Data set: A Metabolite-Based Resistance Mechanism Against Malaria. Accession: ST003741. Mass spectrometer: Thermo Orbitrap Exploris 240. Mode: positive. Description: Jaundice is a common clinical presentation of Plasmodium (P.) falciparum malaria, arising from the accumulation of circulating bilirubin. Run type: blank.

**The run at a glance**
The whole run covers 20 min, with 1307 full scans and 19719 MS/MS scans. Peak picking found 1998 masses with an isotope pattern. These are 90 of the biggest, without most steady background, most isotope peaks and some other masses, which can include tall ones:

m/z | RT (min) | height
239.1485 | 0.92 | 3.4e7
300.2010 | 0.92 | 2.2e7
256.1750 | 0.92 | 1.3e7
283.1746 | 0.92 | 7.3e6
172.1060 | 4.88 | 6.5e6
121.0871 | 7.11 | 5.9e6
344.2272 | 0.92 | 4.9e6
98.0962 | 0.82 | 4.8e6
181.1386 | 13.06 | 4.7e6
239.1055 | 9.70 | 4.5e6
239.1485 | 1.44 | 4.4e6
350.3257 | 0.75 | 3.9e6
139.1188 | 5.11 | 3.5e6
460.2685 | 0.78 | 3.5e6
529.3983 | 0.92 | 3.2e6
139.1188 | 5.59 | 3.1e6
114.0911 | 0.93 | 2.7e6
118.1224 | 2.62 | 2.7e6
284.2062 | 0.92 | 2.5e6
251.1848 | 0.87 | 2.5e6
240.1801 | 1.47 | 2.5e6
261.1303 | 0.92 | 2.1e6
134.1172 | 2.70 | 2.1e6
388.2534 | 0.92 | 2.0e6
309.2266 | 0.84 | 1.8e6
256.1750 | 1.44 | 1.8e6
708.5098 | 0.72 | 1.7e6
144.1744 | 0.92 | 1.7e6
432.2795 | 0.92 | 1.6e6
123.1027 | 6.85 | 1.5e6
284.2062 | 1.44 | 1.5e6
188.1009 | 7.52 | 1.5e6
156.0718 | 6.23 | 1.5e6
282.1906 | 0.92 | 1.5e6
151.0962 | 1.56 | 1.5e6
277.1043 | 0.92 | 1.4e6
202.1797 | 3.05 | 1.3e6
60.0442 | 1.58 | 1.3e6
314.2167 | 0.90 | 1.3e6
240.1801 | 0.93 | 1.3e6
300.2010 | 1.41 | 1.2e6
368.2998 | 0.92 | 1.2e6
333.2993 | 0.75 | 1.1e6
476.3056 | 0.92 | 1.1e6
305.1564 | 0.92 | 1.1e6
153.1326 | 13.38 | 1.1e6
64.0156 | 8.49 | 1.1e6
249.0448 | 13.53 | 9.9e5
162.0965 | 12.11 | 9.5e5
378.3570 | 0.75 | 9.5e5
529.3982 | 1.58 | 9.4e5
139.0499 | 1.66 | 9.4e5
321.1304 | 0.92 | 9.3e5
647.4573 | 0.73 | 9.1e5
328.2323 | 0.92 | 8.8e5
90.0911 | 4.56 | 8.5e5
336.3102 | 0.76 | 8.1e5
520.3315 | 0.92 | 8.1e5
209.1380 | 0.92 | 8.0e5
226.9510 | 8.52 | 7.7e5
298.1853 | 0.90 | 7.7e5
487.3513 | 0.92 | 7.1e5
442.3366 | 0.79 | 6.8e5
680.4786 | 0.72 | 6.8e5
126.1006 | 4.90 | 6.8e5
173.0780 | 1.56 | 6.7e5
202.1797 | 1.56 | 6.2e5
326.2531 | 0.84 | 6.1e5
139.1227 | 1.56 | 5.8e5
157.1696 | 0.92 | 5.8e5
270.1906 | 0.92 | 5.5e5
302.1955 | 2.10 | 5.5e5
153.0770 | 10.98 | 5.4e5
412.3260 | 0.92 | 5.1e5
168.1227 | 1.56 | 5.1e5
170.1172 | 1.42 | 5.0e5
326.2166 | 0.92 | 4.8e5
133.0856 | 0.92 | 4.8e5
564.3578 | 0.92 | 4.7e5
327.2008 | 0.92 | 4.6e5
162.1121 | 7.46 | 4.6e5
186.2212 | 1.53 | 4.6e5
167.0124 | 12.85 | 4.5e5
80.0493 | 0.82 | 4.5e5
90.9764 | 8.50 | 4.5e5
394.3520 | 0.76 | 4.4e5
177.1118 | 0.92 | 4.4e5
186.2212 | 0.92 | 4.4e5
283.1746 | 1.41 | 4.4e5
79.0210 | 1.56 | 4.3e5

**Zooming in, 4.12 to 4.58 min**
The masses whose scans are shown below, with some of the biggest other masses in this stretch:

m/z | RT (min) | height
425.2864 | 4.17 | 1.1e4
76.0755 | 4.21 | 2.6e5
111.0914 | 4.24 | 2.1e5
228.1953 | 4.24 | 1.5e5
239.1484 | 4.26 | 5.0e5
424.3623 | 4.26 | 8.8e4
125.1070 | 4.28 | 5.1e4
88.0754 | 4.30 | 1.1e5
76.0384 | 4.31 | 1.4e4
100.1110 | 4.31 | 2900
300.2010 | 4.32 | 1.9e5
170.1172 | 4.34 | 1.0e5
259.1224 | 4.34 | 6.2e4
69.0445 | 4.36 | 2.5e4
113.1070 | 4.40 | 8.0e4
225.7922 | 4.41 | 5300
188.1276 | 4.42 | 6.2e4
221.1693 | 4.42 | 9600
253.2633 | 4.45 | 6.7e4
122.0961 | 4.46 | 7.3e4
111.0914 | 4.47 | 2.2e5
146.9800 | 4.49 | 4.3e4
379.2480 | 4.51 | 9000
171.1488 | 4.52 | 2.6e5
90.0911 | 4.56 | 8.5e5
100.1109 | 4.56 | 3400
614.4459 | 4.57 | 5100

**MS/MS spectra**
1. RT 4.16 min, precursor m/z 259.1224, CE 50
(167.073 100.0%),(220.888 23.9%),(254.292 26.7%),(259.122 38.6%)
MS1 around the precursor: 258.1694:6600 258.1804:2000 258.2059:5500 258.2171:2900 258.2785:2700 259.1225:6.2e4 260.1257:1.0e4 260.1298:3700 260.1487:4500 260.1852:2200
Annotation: Ion formula probably C18H15N2+. This scan alone may not settle the call. (p = 0.85).
Annotated peaks: 259.122 C18H15N2+ (precursor); 167.073 C12H9N+•

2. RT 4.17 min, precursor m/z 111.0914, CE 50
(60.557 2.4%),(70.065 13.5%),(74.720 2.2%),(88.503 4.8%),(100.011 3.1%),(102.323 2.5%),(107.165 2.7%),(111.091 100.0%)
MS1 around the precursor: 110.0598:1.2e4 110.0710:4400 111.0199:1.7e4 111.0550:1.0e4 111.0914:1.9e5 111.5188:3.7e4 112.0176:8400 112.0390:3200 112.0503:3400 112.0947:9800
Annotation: Composition C6H11N2+; not identified further. This scan alone may not settle the call.

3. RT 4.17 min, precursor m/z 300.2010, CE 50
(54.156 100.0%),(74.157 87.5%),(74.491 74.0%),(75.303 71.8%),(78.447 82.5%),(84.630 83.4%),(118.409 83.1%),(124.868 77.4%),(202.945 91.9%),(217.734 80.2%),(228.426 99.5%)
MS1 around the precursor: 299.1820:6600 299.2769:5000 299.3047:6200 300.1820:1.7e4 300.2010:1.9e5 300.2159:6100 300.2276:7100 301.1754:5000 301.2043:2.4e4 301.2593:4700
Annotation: Ion formula probably C12H30NO7+. This scan alone may not settle the call. Much of the strong signal is not assigned to this ion.

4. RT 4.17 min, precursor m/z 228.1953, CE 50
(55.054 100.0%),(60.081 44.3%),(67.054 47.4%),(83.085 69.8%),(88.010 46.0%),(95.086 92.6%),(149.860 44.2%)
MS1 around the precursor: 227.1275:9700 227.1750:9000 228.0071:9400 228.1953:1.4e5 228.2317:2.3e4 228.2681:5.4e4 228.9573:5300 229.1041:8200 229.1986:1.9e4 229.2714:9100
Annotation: Composition C13H26NO2+; not identified further. (p = 0.97).
Annotated peaks: 95.086 C7H11+; 83.085 C6H11+; 67.054 C5H7+; 60.081 C3H10N+; 55.054 C4H7+

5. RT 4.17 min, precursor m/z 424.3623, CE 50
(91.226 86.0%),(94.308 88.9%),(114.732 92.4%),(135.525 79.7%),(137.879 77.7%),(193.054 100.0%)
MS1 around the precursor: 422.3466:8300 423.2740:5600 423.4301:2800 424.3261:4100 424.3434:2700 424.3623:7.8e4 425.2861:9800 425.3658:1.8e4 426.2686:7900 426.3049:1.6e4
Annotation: Ion formula probably C22H50NO6+. This scan alone may not settle the call. Much of the strong signal is not assigned to this ion.

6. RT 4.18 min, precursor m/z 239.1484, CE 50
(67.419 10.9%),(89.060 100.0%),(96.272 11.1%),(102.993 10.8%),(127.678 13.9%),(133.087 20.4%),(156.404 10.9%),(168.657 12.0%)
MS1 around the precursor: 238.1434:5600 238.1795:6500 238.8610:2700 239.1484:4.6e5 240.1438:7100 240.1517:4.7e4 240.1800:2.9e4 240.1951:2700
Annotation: Composition C10H23O6+; not identified further. (p = 0.97).
Chance of each structure for C10H22O6 [M+H]+: pentaethylene glycol, OCCOCCOCCOCCOCCO: 0.36; something else: 0.64
Annotated peaks: 89.060 C4H9O2+

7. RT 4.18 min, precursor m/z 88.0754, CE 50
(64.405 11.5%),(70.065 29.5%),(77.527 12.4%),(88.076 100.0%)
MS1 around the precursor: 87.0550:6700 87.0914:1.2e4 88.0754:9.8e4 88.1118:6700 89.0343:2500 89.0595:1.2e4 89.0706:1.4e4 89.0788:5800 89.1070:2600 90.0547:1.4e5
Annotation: Ion C4H10NO+, likely [M+H]+ of C4H9NO; structure open. This scan alone may not settle the call. (p = 0.82).
Chance of each structure for C4H9NO [M+H]+: Dimethylacetamide, CC(=O)N(C)C: 0.22; 3-aminobutan-2-one, CC(=O)C(C)N: 0.06; pyrrolidin-3-ol, OC1CCNC1: 0.03; 2-(1-Aziridinyl)ethanol, OCCN1CC1: 0.03; something else: 0.66
Annotated peaks: 88.076 C4H10NO+ (precursor); 70.065 C4H8N+ (H2O lost)

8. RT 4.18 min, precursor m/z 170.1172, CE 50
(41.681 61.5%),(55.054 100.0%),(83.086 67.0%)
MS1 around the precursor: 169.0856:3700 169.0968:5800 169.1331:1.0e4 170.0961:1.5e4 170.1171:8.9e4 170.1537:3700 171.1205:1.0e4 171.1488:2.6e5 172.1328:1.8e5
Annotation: Composition C9H16NO2+; not identified further. (p = 0.99).
Annotated peaks: 83.086 C6H11+ (C3H5NO2 lost); 55.054 C4H7+

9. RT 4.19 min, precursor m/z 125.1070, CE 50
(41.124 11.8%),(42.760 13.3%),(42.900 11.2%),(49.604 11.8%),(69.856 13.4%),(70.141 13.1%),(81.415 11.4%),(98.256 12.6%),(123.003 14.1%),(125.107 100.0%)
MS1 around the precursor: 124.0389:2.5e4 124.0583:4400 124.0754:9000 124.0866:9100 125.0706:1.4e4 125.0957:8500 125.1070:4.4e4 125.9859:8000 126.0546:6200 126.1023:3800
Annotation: Ion formula probably C7H13N2+. Another ion of the same compound would help confirm this. Much of the strong signal is not assigned to this ion.

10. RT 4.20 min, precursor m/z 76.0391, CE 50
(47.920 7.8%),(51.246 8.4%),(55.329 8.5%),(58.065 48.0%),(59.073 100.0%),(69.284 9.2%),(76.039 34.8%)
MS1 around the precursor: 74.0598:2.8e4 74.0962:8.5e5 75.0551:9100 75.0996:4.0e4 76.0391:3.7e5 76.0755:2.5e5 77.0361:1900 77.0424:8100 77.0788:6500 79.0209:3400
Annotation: Composition C2H6NO2+; not identified further. This scan alone may not settle the call.

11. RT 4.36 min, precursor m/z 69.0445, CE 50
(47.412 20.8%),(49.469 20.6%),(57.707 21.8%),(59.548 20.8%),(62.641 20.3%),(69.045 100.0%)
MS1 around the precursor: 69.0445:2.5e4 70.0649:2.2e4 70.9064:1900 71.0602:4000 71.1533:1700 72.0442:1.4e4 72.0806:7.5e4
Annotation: Composition C3H5N2+; not identified further. Possibly formed in the source. Much of the strong signal is not assigned to this ion.

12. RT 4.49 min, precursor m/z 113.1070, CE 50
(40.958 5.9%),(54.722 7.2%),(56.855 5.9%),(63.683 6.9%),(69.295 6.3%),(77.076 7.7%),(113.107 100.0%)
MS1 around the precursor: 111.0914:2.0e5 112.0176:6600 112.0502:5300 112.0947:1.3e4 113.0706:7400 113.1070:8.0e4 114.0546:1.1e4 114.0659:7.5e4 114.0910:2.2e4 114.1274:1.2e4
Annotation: Composition C6H13N2+; not identified further. This scan alone may not settle the call.

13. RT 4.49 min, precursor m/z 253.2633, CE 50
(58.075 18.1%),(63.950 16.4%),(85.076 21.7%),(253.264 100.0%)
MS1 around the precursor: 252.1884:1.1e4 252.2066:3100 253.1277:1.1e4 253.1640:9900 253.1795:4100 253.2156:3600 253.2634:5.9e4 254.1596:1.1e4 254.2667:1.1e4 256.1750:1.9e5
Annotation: Composition C16H33N2+; not identified further. This scan alone may not settle the call.

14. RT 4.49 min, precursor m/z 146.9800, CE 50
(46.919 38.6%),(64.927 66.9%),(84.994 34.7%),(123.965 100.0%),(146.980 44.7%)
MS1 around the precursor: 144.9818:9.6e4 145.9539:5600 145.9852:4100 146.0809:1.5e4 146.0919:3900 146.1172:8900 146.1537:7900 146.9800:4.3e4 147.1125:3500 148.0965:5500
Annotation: Likely inorganic or metal-containing ion. (p = 0.65)

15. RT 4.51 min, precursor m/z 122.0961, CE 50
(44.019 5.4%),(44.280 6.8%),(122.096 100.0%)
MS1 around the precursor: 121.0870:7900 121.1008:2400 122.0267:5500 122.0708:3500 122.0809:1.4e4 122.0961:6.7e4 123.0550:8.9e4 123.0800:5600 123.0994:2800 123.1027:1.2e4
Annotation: Ion formula probably C8H12N+. This scan alone may not settle the call.

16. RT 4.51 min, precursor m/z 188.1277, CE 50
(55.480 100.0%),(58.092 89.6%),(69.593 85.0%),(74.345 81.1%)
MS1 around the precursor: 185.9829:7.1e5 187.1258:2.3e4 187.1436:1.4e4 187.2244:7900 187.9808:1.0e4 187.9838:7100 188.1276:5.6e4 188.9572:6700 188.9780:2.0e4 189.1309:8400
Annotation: Ion formula probably C9H18NO3+. This scan alone may not settle the call. Much of the strong signal is not assigned to this ion.

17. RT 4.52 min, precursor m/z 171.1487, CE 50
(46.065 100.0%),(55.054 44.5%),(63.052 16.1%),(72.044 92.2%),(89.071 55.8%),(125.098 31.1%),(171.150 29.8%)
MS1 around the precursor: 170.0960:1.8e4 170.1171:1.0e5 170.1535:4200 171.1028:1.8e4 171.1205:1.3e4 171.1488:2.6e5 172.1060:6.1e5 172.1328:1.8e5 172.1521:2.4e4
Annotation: Best structure, with high confidence: 3-Cyclohexyl-1,1-dimethylurea, CN(C)C(=O)NC1CCCCC1 (C9H18N2O, [M+H]+). (p = 0.90). Class: Organic carbonic acids and derivatives.
Chance of each structure for C9H18N2O [M+H]+: 3-Cyclohexyl-1,1-dimethylurea, CN(C)C(=O)NC1CCCCC1: 0.90; something else: 0.10
Annotated peaks: 171.150 C9H19N2O+ (precursor); 89.071 C3H9N2O+ (C6H10 lost); 72.044 C3H6NO+ (C6H13N lost); 55.054 C4H7+; 46.065 C2H8N+

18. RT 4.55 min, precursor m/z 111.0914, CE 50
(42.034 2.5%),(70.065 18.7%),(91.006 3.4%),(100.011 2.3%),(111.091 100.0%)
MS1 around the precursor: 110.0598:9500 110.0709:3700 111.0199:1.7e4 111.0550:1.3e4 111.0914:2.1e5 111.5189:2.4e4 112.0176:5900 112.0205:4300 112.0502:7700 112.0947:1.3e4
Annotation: Composition C6H11N2+; not identified further. (p = 0.98).
Annotated peaks: 111.091 C6H11N2+ (precursor); 70.065 C4H8N+ (C2H3N lost); 42.034 C2H4N+ (C4H7N lost)

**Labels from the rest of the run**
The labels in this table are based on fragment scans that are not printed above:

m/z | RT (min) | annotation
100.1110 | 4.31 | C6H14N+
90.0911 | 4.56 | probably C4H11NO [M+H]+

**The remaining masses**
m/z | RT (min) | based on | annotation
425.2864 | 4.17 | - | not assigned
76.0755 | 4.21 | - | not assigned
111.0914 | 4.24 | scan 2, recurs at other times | probably C6H11N2+ (perhaps background, or a peak's tail)
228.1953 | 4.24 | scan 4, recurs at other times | C13H26NO2+ (perhaps background, or a peak's tail)
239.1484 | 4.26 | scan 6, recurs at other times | C10H23O6+ (perhaps background, or a peak's tail)
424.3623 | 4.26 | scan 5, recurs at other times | tentatively C22H50NO6+ (the spectrum may be mixed) (perhaps background, or a peak's tail)
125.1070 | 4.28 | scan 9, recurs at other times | tentatively C7H13N2+ (the spectrum may be mixed) (perhaps background, or a peak's tail)
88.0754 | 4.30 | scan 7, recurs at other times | probably C4H9NO [M+H]+ (perhaps background, or a peak's tail)
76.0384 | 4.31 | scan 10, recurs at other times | probably C2H6NO2+ (perhaps background, or a peak's tail)
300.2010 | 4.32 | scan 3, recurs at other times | tentatively C12H30NO7+ (the spectrum may be mixed) (perhaps background, or a peak's tail)
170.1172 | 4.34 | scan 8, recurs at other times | C9H16NO2+ (perhaps background, or a peak's tail)
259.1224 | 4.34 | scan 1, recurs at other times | tentatively C18H15N2+ (perhaps background, or a peak's tail)
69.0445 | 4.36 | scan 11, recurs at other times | probably C3H5N2+ (the spectrum may be mixed) (perhaps background, or a peak's tail)
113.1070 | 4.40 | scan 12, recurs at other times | probably C6H13N2+ (perhaps background, or a peak's tail)
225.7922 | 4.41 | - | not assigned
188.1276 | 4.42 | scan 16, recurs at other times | tentatively C9H18NO3+ (the spectrum may be mixed) (perhaps background, or a peak's tail)
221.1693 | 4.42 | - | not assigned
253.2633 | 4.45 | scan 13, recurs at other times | probably C16H33N2+ (perhaps background, or a peak's tail)
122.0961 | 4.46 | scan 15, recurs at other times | tentatively C8H12N+ (perhaps background, or a peak's tail)
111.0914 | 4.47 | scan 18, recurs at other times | C6H11N2+ (perhaps background, or a peak's tail)
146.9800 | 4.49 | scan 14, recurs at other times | probably an inorganic or metal-containing ion (perhaps background, or a peak's tail)
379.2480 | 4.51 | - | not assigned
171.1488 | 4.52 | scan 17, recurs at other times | 3-Cyclohexyl-1,1-dimethylurea, C9H18N2O [M+H]+ (perhaps background, or a peak's tail)
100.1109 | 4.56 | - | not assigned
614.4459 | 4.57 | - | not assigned